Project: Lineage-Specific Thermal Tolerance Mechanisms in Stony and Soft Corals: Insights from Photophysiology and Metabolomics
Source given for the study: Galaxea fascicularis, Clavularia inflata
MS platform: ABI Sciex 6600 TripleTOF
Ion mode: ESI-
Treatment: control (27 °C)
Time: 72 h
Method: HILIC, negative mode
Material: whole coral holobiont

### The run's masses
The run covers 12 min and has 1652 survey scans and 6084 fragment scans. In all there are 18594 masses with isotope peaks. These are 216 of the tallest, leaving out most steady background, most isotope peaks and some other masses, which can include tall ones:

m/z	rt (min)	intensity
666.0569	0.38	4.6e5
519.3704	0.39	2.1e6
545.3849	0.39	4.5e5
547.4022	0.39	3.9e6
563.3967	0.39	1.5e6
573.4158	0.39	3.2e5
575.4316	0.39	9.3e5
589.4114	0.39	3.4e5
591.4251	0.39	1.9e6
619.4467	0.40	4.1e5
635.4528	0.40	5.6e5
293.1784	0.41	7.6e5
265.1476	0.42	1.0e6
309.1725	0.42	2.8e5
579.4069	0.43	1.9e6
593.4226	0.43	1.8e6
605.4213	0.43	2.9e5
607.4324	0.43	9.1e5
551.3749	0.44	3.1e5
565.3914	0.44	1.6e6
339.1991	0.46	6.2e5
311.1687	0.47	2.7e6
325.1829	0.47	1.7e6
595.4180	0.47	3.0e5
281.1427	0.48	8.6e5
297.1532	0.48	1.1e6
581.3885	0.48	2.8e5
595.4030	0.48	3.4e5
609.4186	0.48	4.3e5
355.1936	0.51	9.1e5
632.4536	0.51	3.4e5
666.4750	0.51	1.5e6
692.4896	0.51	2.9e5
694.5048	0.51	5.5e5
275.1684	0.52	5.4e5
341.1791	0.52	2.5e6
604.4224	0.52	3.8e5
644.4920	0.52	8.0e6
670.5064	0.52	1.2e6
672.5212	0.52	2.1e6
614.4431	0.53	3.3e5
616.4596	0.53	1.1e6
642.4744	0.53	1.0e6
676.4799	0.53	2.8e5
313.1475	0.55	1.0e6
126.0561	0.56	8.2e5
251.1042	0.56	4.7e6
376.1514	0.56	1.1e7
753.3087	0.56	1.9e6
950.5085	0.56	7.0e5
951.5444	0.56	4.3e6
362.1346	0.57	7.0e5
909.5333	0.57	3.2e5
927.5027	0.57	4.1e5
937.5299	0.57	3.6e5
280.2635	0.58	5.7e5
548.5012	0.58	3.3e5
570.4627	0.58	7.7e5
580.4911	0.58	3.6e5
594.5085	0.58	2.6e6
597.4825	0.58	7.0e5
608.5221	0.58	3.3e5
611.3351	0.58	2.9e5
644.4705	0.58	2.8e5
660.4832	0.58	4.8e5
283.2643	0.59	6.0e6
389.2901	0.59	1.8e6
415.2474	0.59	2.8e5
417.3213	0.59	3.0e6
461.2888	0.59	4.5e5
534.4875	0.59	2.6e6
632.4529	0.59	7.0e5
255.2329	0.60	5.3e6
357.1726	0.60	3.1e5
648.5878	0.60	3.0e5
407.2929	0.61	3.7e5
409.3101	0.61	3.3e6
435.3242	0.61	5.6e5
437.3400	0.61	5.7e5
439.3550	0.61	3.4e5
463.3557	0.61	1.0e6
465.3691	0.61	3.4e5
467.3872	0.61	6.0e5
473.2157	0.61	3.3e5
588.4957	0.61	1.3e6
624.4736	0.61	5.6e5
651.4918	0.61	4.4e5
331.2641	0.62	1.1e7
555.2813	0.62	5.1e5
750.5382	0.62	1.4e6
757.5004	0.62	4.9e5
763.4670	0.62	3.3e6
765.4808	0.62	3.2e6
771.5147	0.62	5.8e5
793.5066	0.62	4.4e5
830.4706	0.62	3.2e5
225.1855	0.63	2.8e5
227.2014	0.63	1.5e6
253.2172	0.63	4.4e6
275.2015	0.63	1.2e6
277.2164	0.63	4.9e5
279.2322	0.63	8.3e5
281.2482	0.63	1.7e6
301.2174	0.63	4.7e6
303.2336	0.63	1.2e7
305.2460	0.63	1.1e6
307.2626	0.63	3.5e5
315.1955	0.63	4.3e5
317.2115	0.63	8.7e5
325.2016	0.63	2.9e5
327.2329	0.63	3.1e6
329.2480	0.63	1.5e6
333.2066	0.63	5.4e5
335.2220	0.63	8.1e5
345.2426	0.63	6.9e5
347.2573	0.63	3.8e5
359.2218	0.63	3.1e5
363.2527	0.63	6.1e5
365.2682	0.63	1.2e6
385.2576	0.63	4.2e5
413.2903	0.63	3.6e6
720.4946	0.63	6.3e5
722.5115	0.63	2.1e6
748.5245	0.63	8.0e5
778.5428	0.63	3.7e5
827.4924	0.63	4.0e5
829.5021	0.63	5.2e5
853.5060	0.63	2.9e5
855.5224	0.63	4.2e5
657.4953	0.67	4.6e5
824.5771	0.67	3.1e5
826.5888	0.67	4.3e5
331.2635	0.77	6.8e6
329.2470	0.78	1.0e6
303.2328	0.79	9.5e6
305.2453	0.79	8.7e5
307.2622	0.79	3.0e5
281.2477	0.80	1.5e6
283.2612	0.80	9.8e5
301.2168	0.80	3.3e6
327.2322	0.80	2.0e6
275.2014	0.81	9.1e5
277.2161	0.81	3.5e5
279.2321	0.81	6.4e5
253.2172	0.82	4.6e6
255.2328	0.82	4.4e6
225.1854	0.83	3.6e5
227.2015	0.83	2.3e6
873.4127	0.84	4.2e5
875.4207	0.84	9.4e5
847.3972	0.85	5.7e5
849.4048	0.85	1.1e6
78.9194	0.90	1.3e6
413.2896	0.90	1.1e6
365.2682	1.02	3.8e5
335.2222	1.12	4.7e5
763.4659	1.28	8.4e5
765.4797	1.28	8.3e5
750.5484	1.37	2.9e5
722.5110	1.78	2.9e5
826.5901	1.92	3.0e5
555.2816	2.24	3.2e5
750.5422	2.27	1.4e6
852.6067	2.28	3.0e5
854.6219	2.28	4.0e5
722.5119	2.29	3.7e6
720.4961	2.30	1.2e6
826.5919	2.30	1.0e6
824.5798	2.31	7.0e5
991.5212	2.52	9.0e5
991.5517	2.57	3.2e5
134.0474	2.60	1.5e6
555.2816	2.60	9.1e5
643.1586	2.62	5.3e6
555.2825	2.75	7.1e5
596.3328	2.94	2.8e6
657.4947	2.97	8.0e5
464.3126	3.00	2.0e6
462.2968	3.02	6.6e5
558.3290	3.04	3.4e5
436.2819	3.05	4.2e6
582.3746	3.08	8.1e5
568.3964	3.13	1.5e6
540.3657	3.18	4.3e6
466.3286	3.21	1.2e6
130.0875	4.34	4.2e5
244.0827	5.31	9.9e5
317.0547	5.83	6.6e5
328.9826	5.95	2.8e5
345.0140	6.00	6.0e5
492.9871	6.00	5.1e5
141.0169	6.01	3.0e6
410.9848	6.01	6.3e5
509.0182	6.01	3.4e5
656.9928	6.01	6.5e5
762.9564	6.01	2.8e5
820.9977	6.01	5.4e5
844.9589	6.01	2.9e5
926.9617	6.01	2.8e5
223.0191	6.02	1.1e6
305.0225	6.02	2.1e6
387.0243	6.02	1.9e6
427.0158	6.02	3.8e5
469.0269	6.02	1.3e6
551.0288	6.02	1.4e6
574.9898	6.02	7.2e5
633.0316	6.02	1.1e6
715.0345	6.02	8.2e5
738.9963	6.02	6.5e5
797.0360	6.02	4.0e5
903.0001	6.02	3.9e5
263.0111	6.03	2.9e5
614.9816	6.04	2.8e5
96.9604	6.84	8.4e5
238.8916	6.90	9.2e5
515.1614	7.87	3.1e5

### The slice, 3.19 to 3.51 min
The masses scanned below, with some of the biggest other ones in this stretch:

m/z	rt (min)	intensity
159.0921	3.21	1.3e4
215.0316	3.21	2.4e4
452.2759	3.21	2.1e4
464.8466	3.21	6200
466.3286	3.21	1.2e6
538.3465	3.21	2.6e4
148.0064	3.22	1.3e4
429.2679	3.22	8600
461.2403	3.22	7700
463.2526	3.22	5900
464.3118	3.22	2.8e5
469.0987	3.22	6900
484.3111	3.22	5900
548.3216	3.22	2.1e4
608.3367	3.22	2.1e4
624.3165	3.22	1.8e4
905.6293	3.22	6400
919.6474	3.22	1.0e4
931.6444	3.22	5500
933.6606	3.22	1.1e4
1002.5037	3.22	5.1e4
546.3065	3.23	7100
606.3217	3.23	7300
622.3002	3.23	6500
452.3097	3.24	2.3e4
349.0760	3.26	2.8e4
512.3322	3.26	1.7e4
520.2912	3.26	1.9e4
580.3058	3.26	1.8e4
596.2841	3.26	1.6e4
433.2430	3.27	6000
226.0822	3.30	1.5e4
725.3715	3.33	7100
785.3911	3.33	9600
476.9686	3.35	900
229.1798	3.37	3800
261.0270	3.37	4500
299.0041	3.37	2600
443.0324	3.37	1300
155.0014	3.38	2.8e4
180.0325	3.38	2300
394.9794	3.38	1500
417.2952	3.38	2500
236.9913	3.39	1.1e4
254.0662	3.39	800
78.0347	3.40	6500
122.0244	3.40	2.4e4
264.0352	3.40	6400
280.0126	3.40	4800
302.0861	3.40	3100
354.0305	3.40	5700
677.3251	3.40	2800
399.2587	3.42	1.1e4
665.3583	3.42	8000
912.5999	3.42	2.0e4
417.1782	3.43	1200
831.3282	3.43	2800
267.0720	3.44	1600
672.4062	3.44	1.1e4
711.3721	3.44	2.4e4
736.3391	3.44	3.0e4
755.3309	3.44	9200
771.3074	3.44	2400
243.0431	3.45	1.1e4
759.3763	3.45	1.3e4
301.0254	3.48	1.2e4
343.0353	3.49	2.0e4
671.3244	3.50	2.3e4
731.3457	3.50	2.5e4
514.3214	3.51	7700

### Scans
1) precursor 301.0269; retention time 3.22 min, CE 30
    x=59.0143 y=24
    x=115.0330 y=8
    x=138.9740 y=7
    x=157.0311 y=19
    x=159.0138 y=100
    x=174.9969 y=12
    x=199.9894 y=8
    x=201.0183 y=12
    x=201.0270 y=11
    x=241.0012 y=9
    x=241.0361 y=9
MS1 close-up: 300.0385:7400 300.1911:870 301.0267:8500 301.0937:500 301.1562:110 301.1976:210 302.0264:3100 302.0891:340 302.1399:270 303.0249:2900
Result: Small ions: 59.0143 C2H3O2-. No confident formula. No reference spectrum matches.

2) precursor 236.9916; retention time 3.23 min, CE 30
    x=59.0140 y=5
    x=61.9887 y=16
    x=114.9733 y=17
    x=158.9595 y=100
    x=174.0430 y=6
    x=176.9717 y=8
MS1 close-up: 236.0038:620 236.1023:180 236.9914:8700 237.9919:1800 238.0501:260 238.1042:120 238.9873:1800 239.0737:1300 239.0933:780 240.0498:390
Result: Reads as inorganic or metal-containing ion. Confidence 0.80.

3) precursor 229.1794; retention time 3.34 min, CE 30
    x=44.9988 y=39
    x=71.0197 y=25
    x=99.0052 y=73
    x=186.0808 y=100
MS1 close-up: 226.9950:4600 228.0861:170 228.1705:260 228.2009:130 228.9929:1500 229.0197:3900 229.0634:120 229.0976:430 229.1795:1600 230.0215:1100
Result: Ion formula probably C13H25O3-. A better scan would help confirm this. Some main peaks are unassigned, so the spectrum may be mixed. The spectrum may be mixed.

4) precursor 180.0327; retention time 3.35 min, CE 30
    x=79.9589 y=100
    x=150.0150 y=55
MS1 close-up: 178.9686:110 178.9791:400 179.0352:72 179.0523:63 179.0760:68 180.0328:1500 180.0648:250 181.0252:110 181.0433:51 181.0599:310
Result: Ion formula probably C5H10NO4S-. A better scan would help confirm this. Some main peaks are unassigned, so the spectrum may be mixed.

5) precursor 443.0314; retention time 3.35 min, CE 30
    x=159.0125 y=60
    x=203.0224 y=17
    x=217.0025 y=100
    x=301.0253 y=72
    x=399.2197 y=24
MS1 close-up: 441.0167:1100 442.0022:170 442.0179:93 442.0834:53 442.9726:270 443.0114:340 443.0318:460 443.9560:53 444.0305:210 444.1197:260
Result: No confident formula. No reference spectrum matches. The spectrum may be mixed.

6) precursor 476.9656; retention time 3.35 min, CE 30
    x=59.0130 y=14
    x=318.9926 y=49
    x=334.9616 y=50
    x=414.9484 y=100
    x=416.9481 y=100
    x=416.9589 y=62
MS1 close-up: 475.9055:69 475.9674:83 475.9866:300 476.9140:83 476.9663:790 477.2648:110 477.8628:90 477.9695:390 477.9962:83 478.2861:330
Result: Small ions: 59.0130 C2H3O2-. No confident formula. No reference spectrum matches.

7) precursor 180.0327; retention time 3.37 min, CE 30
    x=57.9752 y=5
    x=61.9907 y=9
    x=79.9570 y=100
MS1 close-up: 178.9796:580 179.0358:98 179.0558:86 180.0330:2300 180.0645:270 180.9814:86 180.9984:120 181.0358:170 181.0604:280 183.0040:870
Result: Tentatively Acamprosate, CC(=O)NCCCS(=O)(=O)O or a related isomer (C5H11NO4S, [M-H]-). Confidence 0.53.
Candidates for C5H11NO4S [M-H]-, with the chance of each:
Acamprosate, CC(=O)NCCCS(=O)(=O)O: 0.49
2-(propanoylamino)ethanesulfonic acid, CCC(=O)NCCS(=O)(=O)O: 0.11
none of these: 0.40
Fragment ions:
57.9752 CNS- (loss of C4H10O4)

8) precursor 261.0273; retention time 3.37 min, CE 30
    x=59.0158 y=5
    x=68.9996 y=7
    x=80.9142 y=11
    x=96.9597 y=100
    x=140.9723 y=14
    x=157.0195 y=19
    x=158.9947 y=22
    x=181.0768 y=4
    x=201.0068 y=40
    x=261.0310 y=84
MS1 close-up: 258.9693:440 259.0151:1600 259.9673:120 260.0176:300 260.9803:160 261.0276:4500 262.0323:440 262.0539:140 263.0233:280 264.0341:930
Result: Precursor loses C2H4O2 to 201.0068. Ranked ion formulas (unconfirmed): C6H13O9S-, score 0.15. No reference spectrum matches.

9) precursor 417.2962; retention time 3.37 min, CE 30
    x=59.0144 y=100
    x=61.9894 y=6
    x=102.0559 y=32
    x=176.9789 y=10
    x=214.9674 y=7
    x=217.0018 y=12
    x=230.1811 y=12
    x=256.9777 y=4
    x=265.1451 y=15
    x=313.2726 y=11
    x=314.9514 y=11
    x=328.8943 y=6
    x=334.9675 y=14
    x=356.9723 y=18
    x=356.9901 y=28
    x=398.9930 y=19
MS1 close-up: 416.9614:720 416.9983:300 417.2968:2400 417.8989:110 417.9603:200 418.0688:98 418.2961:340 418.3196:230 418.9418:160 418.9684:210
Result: Small ions: 102.0559 C4H8NO2-, 59.0144 C2H3O2-. Ranked ion formulas (unconfirmed): C21H41N2O6-, score 0.11. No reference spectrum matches.

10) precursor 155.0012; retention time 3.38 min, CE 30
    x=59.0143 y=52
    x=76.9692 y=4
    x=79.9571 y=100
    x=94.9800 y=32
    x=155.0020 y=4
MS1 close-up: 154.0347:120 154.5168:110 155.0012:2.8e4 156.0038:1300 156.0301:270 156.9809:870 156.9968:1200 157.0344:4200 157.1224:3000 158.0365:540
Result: Composition C3H7O5S-; not identified further. Confidence 1.00.
Fragment ions:
59.0143 C2H3O2- (loss of CH4O3S)
94.9800 CH3O3S- (loss of C2H4O2)
155.0020 C3H7O5S- precursor

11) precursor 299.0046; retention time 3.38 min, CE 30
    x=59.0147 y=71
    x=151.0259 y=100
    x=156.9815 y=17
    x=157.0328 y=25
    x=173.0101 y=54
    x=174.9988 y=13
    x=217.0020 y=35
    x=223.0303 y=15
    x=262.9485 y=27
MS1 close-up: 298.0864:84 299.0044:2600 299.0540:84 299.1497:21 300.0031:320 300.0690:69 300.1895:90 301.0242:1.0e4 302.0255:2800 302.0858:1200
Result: Small ions: 173.0101 C6H5O6-, 59.0147 C2H3O2-. No confident formula. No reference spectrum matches.

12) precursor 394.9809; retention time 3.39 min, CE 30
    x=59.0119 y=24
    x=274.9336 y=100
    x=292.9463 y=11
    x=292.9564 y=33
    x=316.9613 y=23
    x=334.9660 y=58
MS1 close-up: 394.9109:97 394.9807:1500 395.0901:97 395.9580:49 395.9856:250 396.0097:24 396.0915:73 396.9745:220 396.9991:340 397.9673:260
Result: Reads as inorganic or metal-containing ion. Confidence 0.80.

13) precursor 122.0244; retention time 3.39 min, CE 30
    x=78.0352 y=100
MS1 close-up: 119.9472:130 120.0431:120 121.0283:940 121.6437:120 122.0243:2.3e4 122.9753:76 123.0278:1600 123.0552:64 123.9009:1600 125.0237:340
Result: Tentatively nicotinic acid, O=C(O)c1cccnc1 (C6H5NO2, [M-H]-). Confidence 0.52.
Candidates for C6H5NO2 [M-H]-, with the chance of each:
nicotinic acid, O=C(O)c1cccnc1: 0.52
Isonicotinic acid, O=C(O)c1ccncc1: 0.16
5-cyanopent-2-ynoic acid, N#CCCC#CC(=O)O: 0.05
none of these: 0.27
Fragment ions:
78.0352 C5H4N- (loss of CO2)

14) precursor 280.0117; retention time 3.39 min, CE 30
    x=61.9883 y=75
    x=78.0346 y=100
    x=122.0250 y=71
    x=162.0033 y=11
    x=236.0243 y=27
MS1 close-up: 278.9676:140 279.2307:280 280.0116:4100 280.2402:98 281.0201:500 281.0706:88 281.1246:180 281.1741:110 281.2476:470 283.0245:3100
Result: Ranked ion formulas (unconfirmed): C8H10NO8S-, score 0.51. If C8H10NO8S-: peaks explained: 236.0243 C7H10NO6S-, 162.0033 C4H4NO6-, 122.0250 C6H4NO2-, 78.0346 C5H4N-. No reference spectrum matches.

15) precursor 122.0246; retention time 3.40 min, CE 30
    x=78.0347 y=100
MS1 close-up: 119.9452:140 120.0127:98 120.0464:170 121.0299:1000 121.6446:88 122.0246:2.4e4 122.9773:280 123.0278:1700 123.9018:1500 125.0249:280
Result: Tentatively nicotinic acid, O=C(O)c1cccnc1 (C6H5NO2, [M-H]-). Confidence 0.52.
Candidates for C6H5NO2 [M-H]-, with the chance of each:
nicotinic acid, O=C(O)c1cccnc1: 0.52
Isonicotinic acid, O=C(O)c1ccncc1: 0.16
5-cyanopent-2-ynoic acid, N#CCCC#CC(=O)O: 0.05
none of these: 0.27
Fragment ions:
78.0347 C5H4N- (loss of CO2)

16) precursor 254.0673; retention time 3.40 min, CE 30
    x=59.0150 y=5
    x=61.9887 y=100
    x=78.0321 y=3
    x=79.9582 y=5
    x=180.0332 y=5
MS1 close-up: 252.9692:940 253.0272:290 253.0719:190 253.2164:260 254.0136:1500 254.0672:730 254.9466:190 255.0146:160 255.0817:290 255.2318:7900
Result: Ion formula probably C11H12NO6-. Confidence 0.67. The spectrum may be mixed.

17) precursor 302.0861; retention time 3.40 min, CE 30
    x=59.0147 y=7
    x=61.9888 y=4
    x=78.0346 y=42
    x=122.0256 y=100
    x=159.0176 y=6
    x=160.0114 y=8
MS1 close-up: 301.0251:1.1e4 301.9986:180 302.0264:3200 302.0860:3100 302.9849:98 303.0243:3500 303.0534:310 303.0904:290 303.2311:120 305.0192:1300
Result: Ion formula probably C12H16NO8-. Confidence 0.65. The spectrum may be mixed.
Candidates for C12H17NO8 [M-H]-, with the chance of each:
O=C(OC(O)C(O)C(O)C(O)C(O)CO)c1cccnc1: 0.43
none of these: 0.57
Fragment ions:
59.0147 C2H3O2-
78.0346 C5H4N-
122.0256 C6H4NO2- (loss of C6H12O6)

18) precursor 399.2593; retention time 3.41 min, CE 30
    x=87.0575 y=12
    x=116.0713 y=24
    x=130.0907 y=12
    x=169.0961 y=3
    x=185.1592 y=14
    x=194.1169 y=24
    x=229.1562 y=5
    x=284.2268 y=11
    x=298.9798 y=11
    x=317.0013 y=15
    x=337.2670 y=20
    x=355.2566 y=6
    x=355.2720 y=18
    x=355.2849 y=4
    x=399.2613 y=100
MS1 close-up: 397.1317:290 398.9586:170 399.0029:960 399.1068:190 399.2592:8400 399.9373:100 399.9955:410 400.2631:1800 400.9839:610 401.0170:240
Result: Precursor loses CO2 to 355.2720. Small ions: 116.0713 C5H10NO2-, 87.0575 C3H7N2O-. No confident formula. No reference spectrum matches.

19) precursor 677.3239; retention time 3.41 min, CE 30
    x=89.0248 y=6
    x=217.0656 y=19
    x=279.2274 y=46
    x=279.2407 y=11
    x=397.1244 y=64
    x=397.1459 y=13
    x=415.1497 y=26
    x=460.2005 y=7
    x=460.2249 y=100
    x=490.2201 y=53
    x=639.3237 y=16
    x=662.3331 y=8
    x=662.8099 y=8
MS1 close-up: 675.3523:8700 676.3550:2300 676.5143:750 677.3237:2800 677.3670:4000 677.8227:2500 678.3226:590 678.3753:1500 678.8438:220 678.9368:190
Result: Small ions: 89.0248 C3H5O3-. Ranked ion formulas (unconfirmed): C29H49N4O14-, score 0.11. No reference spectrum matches. The spectrum may be mixed.

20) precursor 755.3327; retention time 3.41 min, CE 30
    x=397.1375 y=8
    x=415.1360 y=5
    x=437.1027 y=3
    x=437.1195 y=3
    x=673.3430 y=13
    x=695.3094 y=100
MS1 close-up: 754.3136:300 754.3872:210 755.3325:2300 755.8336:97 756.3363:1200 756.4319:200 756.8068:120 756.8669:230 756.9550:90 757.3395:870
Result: Precursor loses C2H4O2 to 695.3094. Ranked ion formulas (unconfirmed): C46H47N2O8-, score 0.09. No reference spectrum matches.

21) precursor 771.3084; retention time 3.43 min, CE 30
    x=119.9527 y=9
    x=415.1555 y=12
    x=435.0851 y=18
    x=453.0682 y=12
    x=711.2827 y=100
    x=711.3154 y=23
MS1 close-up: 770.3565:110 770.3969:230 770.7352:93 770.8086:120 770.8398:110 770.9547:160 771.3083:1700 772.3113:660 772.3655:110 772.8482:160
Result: Ion formula probably C36H51O18-. This ion alone may not settle the call. Confidence 0.66.
Fragment ions:
415.1555 C26H23O5-
453.0682 C19H17O13-
711.2827 C34H47O16- (loss of C2H4O2)

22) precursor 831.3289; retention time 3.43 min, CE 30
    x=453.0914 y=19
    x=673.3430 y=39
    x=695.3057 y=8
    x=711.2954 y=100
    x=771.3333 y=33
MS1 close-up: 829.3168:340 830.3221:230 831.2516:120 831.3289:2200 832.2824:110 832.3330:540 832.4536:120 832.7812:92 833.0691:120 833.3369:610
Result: Ion formula probably C38H55O20-. A better scan would help confirm this. Some main peaks are unassigned, so the spectrum may be mixed.

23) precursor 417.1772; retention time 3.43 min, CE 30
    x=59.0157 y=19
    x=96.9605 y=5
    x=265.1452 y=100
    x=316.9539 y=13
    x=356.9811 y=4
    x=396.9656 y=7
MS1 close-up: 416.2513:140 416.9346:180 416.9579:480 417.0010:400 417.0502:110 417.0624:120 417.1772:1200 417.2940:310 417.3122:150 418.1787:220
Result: Ranked ion formulas (unconfirmed): C19H29O10-, score 0.15. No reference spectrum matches. The spectrum may be mixed.

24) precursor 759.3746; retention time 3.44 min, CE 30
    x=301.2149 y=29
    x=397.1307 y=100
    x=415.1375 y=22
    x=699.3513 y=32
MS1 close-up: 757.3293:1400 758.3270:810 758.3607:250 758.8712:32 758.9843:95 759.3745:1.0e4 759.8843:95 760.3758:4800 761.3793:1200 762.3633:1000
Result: Precursor loses C2H4O2 to 699.3513. Ranked ion formulas (unconfirmed): C44H55O11-, score 0.28. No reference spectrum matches.

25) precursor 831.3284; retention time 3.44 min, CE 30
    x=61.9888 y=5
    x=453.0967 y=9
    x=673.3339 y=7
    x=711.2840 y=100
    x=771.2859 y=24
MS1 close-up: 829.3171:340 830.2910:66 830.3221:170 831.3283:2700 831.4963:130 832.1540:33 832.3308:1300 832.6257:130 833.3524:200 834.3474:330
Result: Ion formula probably C38H55O20-. Confidence 0.83.
Fragment ions:
453.0967 C27H17O7-
711.2840 C34H47O16- (loss of C4H8O4)

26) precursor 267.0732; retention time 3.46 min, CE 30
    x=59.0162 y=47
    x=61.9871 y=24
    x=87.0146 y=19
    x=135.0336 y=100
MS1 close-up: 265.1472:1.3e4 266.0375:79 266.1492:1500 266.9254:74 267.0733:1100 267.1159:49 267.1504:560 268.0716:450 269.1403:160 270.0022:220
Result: Ion formula probably C10H11N4O5-. Confidence 0.64.
Fragment ions:
135.0336 C7H5NO2-•

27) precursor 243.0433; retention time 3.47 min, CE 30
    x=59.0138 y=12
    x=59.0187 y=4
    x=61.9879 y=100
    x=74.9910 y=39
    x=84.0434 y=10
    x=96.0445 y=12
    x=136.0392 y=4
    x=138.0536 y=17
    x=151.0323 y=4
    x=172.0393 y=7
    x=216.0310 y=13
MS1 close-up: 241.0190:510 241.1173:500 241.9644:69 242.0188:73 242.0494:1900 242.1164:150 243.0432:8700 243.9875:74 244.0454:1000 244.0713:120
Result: Composition C9H11N2O4S-; not identified further. Confidence 0.95. Class: Carboxylic acids and derivatives.
Fragment ions:
59.0138 C2H3O2- (loss of C7H8N2O2S)
74.9910 C2H3OS- (loss of C7H8N2O3)
96.0445 C5H6NO- (loss of C4H5NO3S)
136.0392 C7H6NO2- (loss of C2H5NO2S)
151.0323 C7H7N2S- (loss of C2H4O4)

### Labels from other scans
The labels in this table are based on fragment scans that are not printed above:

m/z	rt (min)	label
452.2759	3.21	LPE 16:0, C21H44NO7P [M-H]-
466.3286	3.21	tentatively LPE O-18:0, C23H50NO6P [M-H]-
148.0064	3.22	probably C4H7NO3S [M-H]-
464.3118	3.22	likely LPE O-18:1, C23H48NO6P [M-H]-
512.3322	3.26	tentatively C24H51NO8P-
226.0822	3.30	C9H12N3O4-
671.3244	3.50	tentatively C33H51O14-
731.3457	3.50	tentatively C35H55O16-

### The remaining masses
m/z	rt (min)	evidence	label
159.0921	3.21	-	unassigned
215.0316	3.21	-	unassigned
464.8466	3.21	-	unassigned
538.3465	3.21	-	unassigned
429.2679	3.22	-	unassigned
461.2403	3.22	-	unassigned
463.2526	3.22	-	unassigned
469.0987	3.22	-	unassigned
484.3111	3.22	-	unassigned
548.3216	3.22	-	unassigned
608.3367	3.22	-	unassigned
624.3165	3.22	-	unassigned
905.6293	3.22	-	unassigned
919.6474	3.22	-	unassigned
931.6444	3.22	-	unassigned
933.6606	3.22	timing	probably [2M-H]- of the molecule that gives 466.3286 (tentatively LPE O-18:0)
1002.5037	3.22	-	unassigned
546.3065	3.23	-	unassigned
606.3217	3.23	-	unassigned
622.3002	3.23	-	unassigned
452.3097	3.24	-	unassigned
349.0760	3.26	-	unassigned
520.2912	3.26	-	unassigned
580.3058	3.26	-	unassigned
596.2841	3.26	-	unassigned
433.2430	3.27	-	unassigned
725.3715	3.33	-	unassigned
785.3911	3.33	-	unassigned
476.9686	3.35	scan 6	unassigned
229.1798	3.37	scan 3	tentatively C13H25O3- (the spectrum may be mixed)
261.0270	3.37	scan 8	unassigned
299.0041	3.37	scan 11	unassigned
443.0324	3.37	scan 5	unassigned
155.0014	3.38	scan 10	C3H7O5S-
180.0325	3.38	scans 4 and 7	tentatively Acamprosate or an isomer, C5H11NO4S [M-H]-
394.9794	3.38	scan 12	probably an inorganic or metal-containing ion
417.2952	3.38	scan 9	unassigned
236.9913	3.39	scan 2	probably an inorganic or metal-containing ion
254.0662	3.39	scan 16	tentatively C11H12NO6- (the spectrum may be mixed)
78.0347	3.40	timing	probably an in-source fragment of the molecule that gives 122.0244 (tentatively nicotinic acid)
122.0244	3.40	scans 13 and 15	tentatively nicotinic acid, C6H5NO2 [M-H]-
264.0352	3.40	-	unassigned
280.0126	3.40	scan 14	unassigned
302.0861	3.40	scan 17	tentatively C12H16NO8- (the spectrum may be mixed)
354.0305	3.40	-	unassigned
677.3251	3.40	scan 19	unassigned
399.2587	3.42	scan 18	unassigned
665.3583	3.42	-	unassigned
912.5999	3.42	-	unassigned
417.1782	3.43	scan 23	unassigned
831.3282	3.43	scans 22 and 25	tentatively C38H55O20- (the spectrum may be mixed)
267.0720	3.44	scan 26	tentatively C10H11N4O5-
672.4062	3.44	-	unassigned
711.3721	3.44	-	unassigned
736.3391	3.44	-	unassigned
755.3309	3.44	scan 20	unassigned
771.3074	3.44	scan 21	tentatively C36H51O18-
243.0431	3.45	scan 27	C9H11N2O4S-
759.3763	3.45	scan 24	unassigned
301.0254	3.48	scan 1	unassigned
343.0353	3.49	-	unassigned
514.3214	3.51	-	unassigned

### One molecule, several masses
- At 3.21 min, 2 masses probably come from one molecule, tentatively LPE O-18:0 (C23H50NO6P): 466.3286 [M-H]- and 933.6606 [2M-H]-.
- At 3.40 min, 2 masses probably come from one molecule, tentatively nicotinic acid (C6H5NO2): 122.0244 [M-H]- and 78.0347 fragment.